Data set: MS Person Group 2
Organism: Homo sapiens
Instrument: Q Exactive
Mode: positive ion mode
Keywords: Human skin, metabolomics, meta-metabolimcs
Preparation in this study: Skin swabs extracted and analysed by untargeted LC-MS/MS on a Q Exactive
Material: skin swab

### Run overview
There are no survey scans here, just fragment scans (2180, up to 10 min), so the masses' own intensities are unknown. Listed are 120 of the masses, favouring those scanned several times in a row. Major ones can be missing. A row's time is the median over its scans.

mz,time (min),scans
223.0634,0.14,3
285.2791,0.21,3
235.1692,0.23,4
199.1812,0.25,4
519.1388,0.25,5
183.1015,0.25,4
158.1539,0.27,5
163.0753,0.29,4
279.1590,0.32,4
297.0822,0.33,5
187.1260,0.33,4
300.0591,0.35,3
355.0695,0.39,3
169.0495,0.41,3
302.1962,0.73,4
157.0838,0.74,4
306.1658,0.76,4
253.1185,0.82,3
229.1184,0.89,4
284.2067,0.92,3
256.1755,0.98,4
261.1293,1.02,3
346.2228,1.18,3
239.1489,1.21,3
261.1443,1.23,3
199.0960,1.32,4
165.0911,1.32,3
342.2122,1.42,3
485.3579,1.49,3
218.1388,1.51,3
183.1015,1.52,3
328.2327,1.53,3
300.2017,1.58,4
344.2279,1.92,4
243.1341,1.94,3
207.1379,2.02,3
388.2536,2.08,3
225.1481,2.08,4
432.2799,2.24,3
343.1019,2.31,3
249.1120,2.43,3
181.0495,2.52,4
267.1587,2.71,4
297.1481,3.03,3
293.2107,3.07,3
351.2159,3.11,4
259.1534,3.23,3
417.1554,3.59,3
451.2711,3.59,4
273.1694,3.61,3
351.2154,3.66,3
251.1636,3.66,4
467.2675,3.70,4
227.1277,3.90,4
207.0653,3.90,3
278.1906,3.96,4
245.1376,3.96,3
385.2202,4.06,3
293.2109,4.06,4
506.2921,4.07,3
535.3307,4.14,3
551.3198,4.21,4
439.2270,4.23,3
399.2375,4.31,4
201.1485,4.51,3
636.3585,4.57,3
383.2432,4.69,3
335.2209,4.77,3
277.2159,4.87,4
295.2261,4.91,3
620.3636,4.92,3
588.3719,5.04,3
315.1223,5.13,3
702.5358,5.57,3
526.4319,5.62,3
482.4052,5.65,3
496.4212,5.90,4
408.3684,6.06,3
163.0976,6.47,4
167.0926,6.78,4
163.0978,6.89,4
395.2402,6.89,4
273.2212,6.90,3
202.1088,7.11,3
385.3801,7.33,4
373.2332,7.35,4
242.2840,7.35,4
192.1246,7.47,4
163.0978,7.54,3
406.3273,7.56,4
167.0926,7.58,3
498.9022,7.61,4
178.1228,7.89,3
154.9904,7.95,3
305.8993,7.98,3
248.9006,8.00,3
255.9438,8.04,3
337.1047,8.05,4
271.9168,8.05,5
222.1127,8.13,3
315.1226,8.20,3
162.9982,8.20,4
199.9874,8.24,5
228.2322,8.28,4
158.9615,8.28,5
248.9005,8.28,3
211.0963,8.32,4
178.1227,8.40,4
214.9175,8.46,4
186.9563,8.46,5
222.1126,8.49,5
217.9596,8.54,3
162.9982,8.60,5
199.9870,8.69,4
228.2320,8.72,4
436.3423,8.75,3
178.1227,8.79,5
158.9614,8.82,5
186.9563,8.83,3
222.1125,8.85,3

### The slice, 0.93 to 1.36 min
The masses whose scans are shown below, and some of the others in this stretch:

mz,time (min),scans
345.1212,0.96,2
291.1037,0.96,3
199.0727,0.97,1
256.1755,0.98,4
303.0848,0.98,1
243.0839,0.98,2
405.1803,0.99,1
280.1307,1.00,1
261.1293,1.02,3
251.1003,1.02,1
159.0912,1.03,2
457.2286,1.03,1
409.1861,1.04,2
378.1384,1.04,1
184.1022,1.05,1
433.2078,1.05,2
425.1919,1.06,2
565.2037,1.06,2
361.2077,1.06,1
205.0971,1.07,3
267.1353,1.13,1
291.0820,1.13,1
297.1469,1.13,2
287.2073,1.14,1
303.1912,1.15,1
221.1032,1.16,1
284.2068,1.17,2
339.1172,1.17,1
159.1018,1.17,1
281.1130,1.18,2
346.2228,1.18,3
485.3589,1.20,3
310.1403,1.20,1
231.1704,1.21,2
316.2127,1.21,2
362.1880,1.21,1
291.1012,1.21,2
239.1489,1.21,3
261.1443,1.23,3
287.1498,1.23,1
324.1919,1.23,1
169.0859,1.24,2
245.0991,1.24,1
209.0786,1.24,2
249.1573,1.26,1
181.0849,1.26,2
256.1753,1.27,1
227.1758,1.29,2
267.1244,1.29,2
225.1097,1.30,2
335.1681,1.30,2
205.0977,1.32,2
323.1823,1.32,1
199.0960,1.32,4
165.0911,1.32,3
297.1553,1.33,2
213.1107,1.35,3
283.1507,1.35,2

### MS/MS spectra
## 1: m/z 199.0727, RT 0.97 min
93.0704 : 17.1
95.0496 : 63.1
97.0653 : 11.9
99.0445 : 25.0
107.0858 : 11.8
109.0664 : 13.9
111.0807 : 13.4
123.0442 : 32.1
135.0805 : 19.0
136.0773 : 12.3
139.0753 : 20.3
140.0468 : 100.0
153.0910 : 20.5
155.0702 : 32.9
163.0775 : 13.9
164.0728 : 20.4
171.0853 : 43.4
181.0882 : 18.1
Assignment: Ion formula C11H12NaO2+; adduct and structure open. This ion alone may not settle the call. Much of the strong signal is not assigned to this ion.

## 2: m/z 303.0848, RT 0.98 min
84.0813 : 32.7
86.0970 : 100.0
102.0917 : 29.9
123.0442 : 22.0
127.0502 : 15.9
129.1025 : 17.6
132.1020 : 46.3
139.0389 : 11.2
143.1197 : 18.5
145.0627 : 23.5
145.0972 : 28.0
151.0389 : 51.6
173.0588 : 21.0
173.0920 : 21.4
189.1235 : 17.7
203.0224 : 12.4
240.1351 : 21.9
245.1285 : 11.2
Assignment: Low-mass fragments fit 173.0920 C7H13N2O3+, 145.0972 C6H13N2O2+, 132.1020 C6H14NO2+, 129.1025 C6H13N2O+, 127.0502 C5H7N2O2+, 123.0442 C7H7O2+, 102.0917 C5H12NO+, 86.0970 C5H12N+, 84.0813 C5H10N+. Often a marker: 86.0970 (leucine or isoleucine immonium), 84.0813 (lysine or pipecolate immonium); isomers are possible.

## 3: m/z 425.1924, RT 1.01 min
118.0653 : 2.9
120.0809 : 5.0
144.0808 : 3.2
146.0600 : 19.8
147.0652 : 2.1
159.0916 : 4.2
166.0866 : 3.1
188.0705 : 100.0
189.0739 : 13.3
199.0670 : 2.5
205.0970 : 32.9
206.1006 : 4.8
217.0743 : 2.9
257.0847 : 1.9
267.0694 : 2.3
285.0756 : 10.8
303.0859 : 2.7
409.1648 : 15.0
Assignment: No annotation.

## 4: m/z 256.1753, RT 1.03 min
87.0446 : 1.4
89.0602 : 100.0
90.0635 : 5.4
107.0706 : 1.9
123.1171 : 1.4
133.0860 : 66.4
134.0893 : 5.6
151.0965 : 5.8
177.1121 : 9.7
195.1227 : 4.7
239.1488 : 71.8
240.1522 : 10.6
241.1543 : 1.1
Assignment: [M+NH4]+ of C10H22O6: pentaethylene glycol, OCCOCCOCCOCCOCCO. Confidence 0.91.
Chance of each structure for C10H22O6 [M+NH4]+:
  0.91 pentaethylene glycol, OCCOCCOCCOCCOCCO
  0.09 something else
Peak assignments:
  89.0602 C4H9O2+ (*CCOCCO)
  133.0860 C6H13O3+ (*CCOCCOCCO)
  151.0965 C6H15O4+ (*OCCOCCOCCO)
  177.1121 C8H17O4+ (*CCOCCOCCOCCO)
  195.1227 C8H19O5+ (*OCCOCCOCCOCCO)
  239.1488 C10H23O6+ loss of NH3

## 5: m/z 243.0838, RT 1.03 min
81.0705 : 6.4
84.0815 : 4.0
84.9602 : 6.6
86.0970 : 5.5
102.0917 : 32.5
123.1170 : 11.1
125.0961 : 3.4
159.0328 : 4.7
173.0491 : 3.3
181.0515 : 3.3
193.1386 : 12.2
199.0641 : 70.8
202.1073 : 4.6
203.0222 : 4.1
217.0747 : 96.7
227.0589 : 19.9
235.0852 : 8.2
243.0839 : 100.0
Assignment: Low-mass fragments fit 81.0705 C6H9+.

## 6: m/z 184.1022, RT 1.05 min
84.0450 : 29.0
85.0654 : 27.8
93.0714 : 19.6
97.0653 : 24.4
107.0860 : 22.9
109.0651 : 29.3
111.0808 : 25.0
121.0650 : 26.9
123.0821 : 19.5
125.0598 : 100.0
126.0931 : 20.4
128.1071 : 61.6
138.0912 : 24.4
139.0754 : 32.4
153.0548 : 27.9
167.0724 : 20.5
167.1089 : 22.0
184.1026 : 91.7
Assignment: Tentative composition C6H11N6O+. What was isolated is the M+1 isotope of that ion.

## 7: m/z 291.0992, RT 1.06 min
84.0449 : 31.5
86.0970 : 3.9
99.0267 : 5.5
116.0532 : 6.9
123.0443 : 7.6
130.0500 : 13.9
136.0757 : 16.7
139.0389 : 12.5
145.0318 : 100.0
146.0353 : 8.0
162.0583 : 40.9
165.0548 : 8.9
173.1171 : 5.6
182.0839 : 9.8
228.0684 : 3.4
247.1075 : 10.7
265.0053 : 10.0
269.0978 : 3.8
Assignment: Formula C11H18N2O5S, ion [M+H]+. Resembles Glutamyl-S-allylcysteine (C=CCSCC(NC(=O)CCC(N)C(=O)O)C(=O)O) but not peak for peak; possibly an isomer.
Peak assignments:
  84.0449 C4H6NO+
  99.0267 C5H7S+
  116.0532 C5H10NS+
  130.0500 C5H8NO3+
  145.0318 C6H9O2S+
  162.0583 C6H12NO2S+
  228.0684 C10H14NO3S+ loss of CH5NO2

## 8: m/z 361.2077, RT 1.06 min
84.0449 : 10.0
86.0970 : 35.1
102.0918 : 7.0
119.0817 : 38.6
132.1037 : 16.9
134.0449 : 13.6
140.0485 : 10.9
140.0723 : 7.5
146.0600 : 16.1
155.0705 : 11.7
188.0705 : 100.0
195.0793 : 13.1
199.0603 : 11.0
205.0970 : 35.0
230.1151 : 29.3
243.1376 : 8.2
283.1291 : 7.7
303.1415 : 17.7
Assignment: Ion C15H29N4O6+, likely [M+H]+ of C15H28N4O6; structure open. Confidence 0.94.
Peak assignments:
  84.0449 C4H6NO+
  86.0970 C5H12N+
  102.0918 C5H12NO+
  119.0817 C4H11N2O2+
  134.0449 C4H8NO4+
  146.0600 C9H8NO+
  155.0705 C8H11O3+
  188.0705 C11H10NO2+
  195.0793 C12H9N3+•
  199.0603 C9H11O5+
  283.1291 C13H19N2O5+
  303.1415 C12H21N3O6+•

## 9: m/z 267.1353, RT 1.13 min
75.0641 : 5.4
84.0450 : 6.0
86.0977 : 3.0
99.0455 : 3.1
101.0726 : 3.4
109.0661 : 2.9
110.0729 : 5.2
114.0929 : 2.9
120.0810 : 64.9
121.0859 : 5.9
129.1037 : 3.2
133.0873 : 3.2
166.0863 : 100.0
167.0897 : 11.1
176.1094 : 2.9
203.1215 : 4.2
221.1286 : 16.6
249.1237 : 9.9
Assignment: Low-mass fragments fit 120.0810 C8H10N+, 84.0450 C4H6NO+. Often a marker: 120.0810 (phenylalanine immonium); isomers are possible.

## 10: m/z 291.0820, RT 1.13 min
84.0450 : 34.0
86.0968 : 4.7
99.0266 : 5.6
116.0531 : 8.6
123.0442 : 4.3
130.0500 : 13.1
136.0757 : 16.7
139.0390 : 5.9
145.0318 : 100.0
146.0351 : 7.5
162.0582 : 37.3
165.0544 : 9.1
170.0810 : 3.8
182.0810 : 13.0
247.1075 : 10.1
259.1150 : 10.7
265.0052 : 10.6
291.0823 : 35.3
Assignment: Low-mass fragments fit 139.0390 C7H7O3+, 130.0500 C5H8NO3+, 84.0450 C4H6NO+. Often a marker: 84.0450 (glutamate or glutamine fragment); isomers are possible.

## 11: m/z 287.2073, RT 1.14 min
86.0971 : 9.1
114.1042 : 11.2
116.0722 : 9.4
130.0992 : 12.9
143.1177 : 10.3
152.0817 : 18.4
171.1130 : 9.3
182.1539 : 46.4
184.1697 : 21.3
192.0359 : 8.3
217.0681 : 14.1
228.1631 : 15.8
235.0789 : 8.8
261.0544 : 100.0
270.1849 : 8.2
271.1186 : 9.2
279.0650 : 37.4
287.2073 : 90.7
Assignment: Low-mass fragments fit 171.1130 C8H15N2O2+, 86.0971 C5H12N+.

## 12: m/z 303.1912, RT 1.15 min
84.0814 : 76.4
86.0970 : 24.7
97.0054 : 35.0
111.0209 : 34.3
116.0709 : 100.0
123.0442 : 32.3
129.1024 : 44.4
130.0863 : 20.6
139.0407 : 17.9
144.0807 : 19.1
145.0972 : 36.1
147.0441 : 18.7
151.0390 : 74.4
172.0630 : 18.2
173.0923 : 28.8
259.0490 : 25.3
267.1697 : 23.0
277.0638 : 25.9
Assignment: Losses from the precursor: 2 H2O to 267.1697. Low-mass fragments fit 173.0923 C7H13N2O3+, 145.0972 C6H13N2O2+, 130.0863 C6H12NO2+, 129.1024 C6H13N2O+, 116.0709 C5H10NO2+, 86.0970 C5H12N+, 84.0814 C5H10N+. Often a marker: 86.0970 (leucine or isoleucine immonium), 84.0814 (lysine or pipecolate immonium); isomers are possible.

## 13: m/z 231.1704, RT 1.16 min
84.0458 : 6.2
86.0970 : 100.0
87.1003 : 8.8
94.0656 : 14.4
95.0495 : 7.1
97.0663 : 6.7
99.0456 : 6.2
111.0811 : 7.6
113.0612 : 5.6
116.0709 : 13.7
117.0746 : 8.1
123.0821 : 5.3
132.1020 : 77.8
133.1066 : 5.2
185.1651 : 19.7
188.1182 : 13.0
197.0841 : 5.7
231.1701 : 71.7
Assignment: Ion C11H23N2O3+, likely [M+H]+ of C11H22N2O3; structure open. Confidence 0.91.
Chance of each structure for C11H22N2O3 [M+H]+:
  0.25 Valylleucine, CC(C)CC(NC(=O)C(N)C(C)C)C(=O)O
  0.11 ValylIsoleucine, CCC(C)C(NC(=O)C(N)C(C)C)C(=O)O
  0.04 Leucylvaline, CC(C)CC(N)C(=O)NC(C(=O)O)C(C)C
  0.60 something else
Peak assignments:
  86.0970 C5H12N+
  94.0656 C6H8N+
  95.0495 C6H7O+
  111.0811 C7H11O+
  116.0709 C5H10NO2+
  132.1020 C6H14NO2+ loss of C5H9NO
  185.1651 C10H21N2O+ loss of CH2O2
  231.1701 C11H23N2O3+ (precursor)

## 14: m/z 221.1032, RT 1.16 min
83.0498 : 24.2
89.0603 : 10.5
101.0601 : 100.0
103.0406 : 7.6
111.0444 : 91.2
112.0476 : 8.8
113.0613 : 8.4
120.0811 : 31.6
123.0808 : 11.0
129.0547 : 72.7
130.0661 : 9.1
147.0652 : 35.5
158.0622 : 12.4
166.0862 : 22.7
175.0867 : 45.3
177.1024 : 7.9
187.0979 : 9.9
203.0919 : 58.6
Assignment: Losses from the precursor: H2O to 203.0919, C5H8O4 to 89.0603. Low-mass fragments fit 129.0547 C6H9O3+, 120.0811 C8H10N+, 101.0601 C5H9O2+, 89.0603 C4H9O2+, 83.0498 C5H7O+. Often a marker: 120.0811 (phenylalanine immonium); isomers are possible.

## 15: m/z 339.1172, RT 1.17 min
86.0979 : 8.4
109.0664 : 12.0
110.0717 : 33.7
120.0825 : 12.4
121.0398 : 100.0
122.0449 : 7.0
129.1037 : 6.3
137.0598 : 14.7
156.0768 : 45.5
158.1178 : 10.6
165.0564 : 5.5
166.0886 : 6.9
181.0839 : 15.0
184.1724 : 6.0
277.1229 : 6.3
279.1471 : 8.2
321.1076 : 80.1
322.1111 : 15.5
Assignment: Losses from the precursor: H2O to 321.1076. Low-mass fragments fit 158.1178 C8H16NO2+, 156.0768 C6H10N3O2+. Tentative formulas, best first: C9H20N6O6P+ 0.15.

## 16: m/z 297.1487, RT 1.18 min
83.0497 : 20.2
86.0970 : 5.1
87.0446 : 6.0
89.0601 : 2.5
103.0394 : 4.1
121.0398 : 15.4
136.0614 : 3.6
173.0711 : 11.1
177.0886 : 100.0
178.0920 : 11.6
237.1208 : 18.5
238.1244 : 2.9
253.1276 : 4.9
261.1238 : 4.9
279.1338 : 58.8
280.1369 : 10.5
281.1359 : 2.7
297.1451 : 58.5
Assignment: Low-mass fragments fit 87.0446 C4H7O2+, 86.0970 C5H12N+, 83.0497 C5H7O+.

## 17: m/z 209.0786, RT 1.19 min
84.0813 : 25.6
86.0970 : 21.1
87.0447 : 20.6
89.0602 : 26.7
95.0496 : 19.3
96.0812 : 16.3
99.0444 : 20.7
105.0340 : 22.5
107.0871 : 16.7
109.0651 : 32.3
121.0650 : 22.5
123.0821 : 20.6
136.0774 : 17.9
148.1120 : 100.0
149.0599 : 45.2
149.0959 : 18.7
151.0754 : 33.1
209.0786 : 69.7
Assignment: Low-mass fragments fit 109.0651 C7H9O+, 99.0444 C5H7O2+, 95.0496 C6H7O+, 89.0602 C4H9O2+, 87.0447 C4H7O2+. Often a marker: 89.0602 (polyethylene glycol unit); isomers are possible.

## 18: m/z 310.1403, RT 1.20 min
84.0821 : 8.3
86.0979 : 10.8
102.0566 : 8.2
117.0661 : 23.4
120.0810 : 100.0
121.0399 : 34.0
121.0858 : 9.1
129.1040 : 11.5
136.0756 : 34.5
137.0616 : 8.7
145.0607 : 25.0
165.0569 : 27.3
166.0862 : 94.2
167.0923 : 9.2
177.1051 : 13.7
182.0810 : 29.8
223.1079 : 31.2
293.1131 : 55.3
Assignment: Tentatively Ser-Gly-Phe, NC(CO)C(=O)NCC(=O)NC(Cc1ccccc1)C(=O)O or a related isomer (C14H19N3O5, [M+H]+). Confidence 0.59.
Peak assignments:
  117.0661 C4H9N2O2+
  120.0810 C8H10N+
  121.0399 C6H5N2O+
  136.0756 C8H10NO+
  145.0607 C5H9N2O3+
  165.0569 C12H7N+•
  166.0862 C9H12NO2+
  182.0810 C9H12NO3+
  223.1079 C11H15N2O3+ loss of C3H5NO2
  293.1131 C14H17N2O5+ loss of NH3

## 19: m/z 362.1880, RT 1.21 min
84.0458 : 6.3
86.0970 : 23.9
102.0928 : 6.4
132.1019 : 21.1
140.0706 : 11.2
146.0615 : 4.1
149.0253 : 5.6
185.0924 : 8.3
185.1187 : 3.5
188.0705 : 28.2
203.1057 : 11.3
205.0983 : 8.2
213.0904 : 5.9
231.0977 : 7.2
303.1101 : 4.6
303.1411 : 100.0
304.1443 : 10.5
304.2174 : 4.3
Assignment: Low-mass fragments fit 140.0706 C7H10NO2+, 132.1019 C6H14NO2+, 86.0970 C5H12N+. Often a marker: 86.0970 (leucine or isoleucine immonium); isomers are possible.

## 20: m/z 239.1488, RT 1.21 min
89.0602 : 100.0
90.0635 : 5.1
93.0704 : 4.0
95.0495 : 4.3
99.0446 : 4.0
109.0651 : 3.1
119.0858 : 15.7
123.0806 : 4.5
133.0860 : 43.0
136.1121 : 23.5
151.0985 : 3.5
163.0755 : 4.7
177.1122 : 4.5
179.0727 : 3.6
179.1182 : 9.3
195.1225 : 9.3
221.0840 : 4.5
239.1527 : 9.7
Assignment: Tentatively pentaethylene glycol, OCCOCCOCCOCCOCCO or a related isomer (C10H22O6, [M+H]+). Confidence 0.58.
Chance of each structure for C10H22O6 [M+H]+:
  0.43 pentaethylene glycol, OCCOCCOCCOCCOCCO
  0.57 something else
Peak assignments:
  89.0602 C4H9O2+
  93.0704 C7H9+
  95.0495 C6H7O+
  99.0446 C5H7O2+
  119.0858 C9H11+
  123.0806 C8H11O+
  133.0860 C6H13O3+
  177.1122 C8H17O4+ loss of C2H6O2
  195.1225 C8H19O5+ loss of C2H4O

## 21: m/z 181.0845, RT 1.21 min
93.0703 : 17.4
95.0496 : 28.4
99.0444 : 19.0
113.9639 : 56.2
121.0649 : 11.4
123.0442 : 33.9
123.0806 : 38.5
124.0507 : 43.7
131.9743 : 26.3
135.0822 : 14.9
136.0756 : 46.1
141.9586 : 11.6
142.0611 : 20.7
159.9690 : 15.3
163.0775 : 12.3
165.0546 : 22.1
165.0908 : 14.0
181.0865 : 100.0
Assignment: Ion C10H13O3+, likely [M+H]+ of C10H12O3; structure open.

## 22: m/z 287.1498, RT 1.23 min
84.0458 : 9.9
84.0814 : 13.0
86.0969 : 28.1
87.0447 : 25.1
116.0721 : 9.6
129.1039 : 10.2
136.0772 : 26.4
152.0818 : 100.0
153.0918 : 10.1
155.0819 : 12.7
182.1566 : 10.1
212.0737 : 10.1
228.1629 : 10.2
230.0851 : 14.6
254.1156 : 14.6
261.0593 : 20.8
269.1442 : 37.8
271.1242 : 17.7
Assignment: Low-mass fragments fit 155.0819 C7H11N2O2+, 153.0918 C9H13O2+, 152.0818 C7H10N3O+, 87.0447 C4H7O2+, 86.0969 C5H12N+, 84.0814 C5H10N+. Often a marker: 86.0969 (leucine or isoleucine immonium); isomers are possible.

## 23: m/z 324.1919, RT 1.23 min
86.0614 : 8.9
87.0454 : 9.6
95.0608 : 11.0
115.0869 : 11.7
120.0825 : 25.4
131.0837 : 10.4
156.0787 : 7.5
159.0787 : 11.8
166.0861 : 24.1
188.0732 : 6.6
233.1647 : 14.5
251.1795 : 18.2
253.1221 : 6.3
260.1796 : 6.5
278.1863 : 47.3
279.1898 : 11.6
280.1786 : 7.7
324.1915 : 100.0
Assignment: Losses from the precursor: CH2O2 to 278.1863. Low-mass fragments fit 115.0869 C5H11N2O+, 95.0608 C5H7N2+.

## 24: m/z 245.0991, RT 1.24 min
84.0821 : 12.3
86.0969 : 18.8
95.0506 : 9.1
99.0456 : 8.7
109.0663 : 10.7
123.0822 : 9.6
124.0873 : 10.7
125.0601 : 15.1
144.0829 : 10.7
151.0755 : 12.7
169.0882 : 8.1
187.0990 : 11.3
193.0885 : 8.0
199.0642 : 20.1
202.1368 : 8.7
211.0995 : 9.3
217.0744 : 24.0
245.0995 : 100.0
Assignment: No confident match or formula.

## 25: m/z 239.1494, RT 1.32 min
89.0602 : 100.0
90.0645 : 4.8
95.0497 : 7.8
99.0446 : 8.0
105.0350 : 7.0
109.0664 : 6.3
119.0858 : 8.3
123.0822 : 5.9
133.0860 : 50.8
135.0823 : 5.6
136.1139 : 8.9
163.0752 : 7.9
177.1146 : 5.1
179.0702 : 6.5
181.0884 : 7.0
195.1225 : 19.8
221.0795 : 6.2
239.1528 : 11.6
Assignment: Ion C10H23O6+, likely [M+H]+ of C10H22O6; structure open. Confidence 0.83.
Chance of each structure for C10H22O6 [M+H]+:
  0.43 pentaethylene glycol, OCCOCCOCCOCCOCCO
  0.57 something else
Peak assignments:
  89.0602 C4H9O2+
  95.0497 C6H7O+
  99.0446 C5H7O2+
  119.0858 C9H11+
  133.0860 C6H13O3+
  195.1225 C8H19O5+ loss of C2H4O

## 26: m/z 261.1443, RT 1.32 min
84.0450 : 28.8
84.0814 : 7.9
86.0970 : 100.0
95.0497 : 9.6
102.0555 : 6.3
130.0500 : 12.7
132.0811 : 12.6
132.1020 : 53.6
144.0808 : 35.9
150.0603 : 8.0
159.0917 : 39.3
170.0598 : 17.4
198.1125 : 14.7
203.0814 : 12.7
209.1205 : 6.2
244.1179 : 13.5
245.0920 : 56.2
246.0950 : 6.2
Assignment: Losses from the precursor: NH3 to 244.1179, C5H7NO3 to 132.1020. Low-mass fragments fit 132.1020 C6H14NO2+, 132.0811 C9H10N+, 130.0500 C5H8NO3+, 102.0555 C4H8NO2+, 95.0497 C6H7O+, 86.0970 C5H12N+, 84.0814 C5H10N+, 84.0450 C4H6NO+. Often a marker: 86.0970 (leucine or isoleucine immonium), 84.0450 (glutamate or glutamine fragment); isomers are possible.

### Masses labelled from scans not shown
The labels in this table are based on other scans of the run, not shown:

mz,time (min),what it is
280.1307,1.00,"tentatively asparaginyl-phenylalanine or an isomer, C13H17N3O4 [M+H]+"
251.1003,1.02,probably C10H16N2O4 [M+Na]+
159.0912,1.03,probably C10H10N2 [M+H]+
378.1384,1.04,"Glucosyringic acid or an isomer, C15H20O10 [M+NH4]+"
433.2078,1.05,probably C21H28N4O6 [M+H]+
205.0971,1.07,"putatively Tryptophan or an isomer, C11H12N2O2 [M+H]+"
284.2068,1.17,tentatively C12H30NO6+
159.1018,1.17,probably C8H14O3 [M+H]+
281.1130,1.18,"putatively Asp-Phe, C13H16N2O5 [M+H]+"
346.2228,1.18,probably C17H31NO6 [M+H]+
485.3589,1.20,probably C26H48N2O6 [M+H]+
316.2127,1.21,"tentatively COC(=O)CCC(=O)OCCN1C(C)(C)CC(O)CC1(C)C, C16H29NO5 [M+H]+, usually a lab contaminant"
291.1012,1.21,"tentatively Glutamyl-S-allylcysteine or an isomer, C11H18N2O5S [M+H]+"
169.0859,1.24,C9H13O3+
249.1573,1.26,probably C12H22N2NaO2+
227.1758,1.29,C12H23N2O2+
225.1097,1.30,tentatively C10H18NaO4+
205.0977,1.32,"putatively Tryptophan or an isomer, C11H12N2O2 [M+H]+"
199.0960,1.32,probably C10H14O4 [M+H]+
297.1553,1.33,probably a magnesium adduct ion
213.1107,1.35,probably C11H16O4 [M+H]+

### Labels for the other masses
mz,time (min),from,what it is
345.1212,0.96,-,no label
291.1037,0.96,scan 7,"tentatively Glutamyl-S-allylcysteine or an isomer, C11H18N2O5S [M+H]+"
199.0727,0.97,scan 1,probably C11H12NaO2+ (the spectrum may be mixed)
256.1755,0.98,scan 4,"pentaethylene glycol, C10H22O6 [M+NH4]+, usually a lab contaminant"
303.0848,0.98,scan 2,no label
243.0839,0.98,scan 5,no label
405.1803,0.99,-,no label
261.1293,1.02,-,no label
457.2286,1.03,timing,probably [2M+H]+ of the molecule that gives 251.1003 (C10H16N2O4)
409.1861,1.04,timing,probably [2M+H]+ of the molecule that gives 205.0971 (putatively Tryptophan or an isomer)
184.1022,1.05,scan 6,perhaps an isotope peak of C6H11N6O+
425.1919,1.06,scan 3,no label
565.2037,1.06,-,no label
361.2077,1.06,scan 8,probably C15H28N4O6 [M+H]+
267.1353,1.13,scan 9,no label
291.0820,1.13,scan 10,no label
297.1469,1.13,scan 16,no label
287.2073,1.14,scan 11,no label
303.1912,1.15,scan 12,no label
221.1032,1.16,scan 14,no label
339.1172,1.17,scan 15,no label
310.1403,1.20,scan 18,"tentatively Ser-Gly-Phe or an isomer, C14H19N3O5 [M+H]+"
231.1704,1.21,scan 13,probably C11H22N2O3 [M+H]+
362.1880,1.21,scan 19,no label
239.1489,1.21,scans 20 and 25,"tentatively pentaethylene glycol or an isomer, C10H22O6 [M+H]+, usually a lab contaminant"
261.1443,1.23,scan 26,no label
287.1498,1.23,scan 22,no label
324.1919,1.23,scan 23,no label
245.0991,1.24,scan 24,no label
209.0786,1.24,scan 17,no label
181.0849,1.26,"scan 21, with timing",probably [M+H-H2O]+ of the molecule that gives 199.0960 (C10H14O4)
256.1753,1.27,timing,"probably [M+NH4]+ of the molecule that gives 239.1489 (tentatively pentaethylene glycol or an isomer), usually a lab contaminant"
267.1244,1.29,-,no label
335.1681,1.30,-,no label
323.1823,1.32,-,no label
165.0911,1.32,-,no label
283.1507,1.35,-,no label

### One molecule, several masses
- At 1.02 min, 2 masses probably come from one molecule, C10H16N2O4: 251.1003 [M+Na]+ and 457.2286 [2M+H]+.
- At 1.07 min, 2 masses probably come from one molecule, putatively Tryptophan or an isomer (C11H12N2O2): 205.0971 [M+H]+ and 409.1861 [2M+H]+.
- At 1.21 min, 2 masses probably come from one molecule, tentatively pentaethylene glycol or an isomer (C10H22O6), usually a lab contaminant: 239.1489 [M+H]+ and 256.1753 [M+NH4]+.
- At 1.32 min, 2 masses probably come from one molecule, C10H14O4: 199.0960 [M+H]+ and 181.0849 [M+H-H2O]+.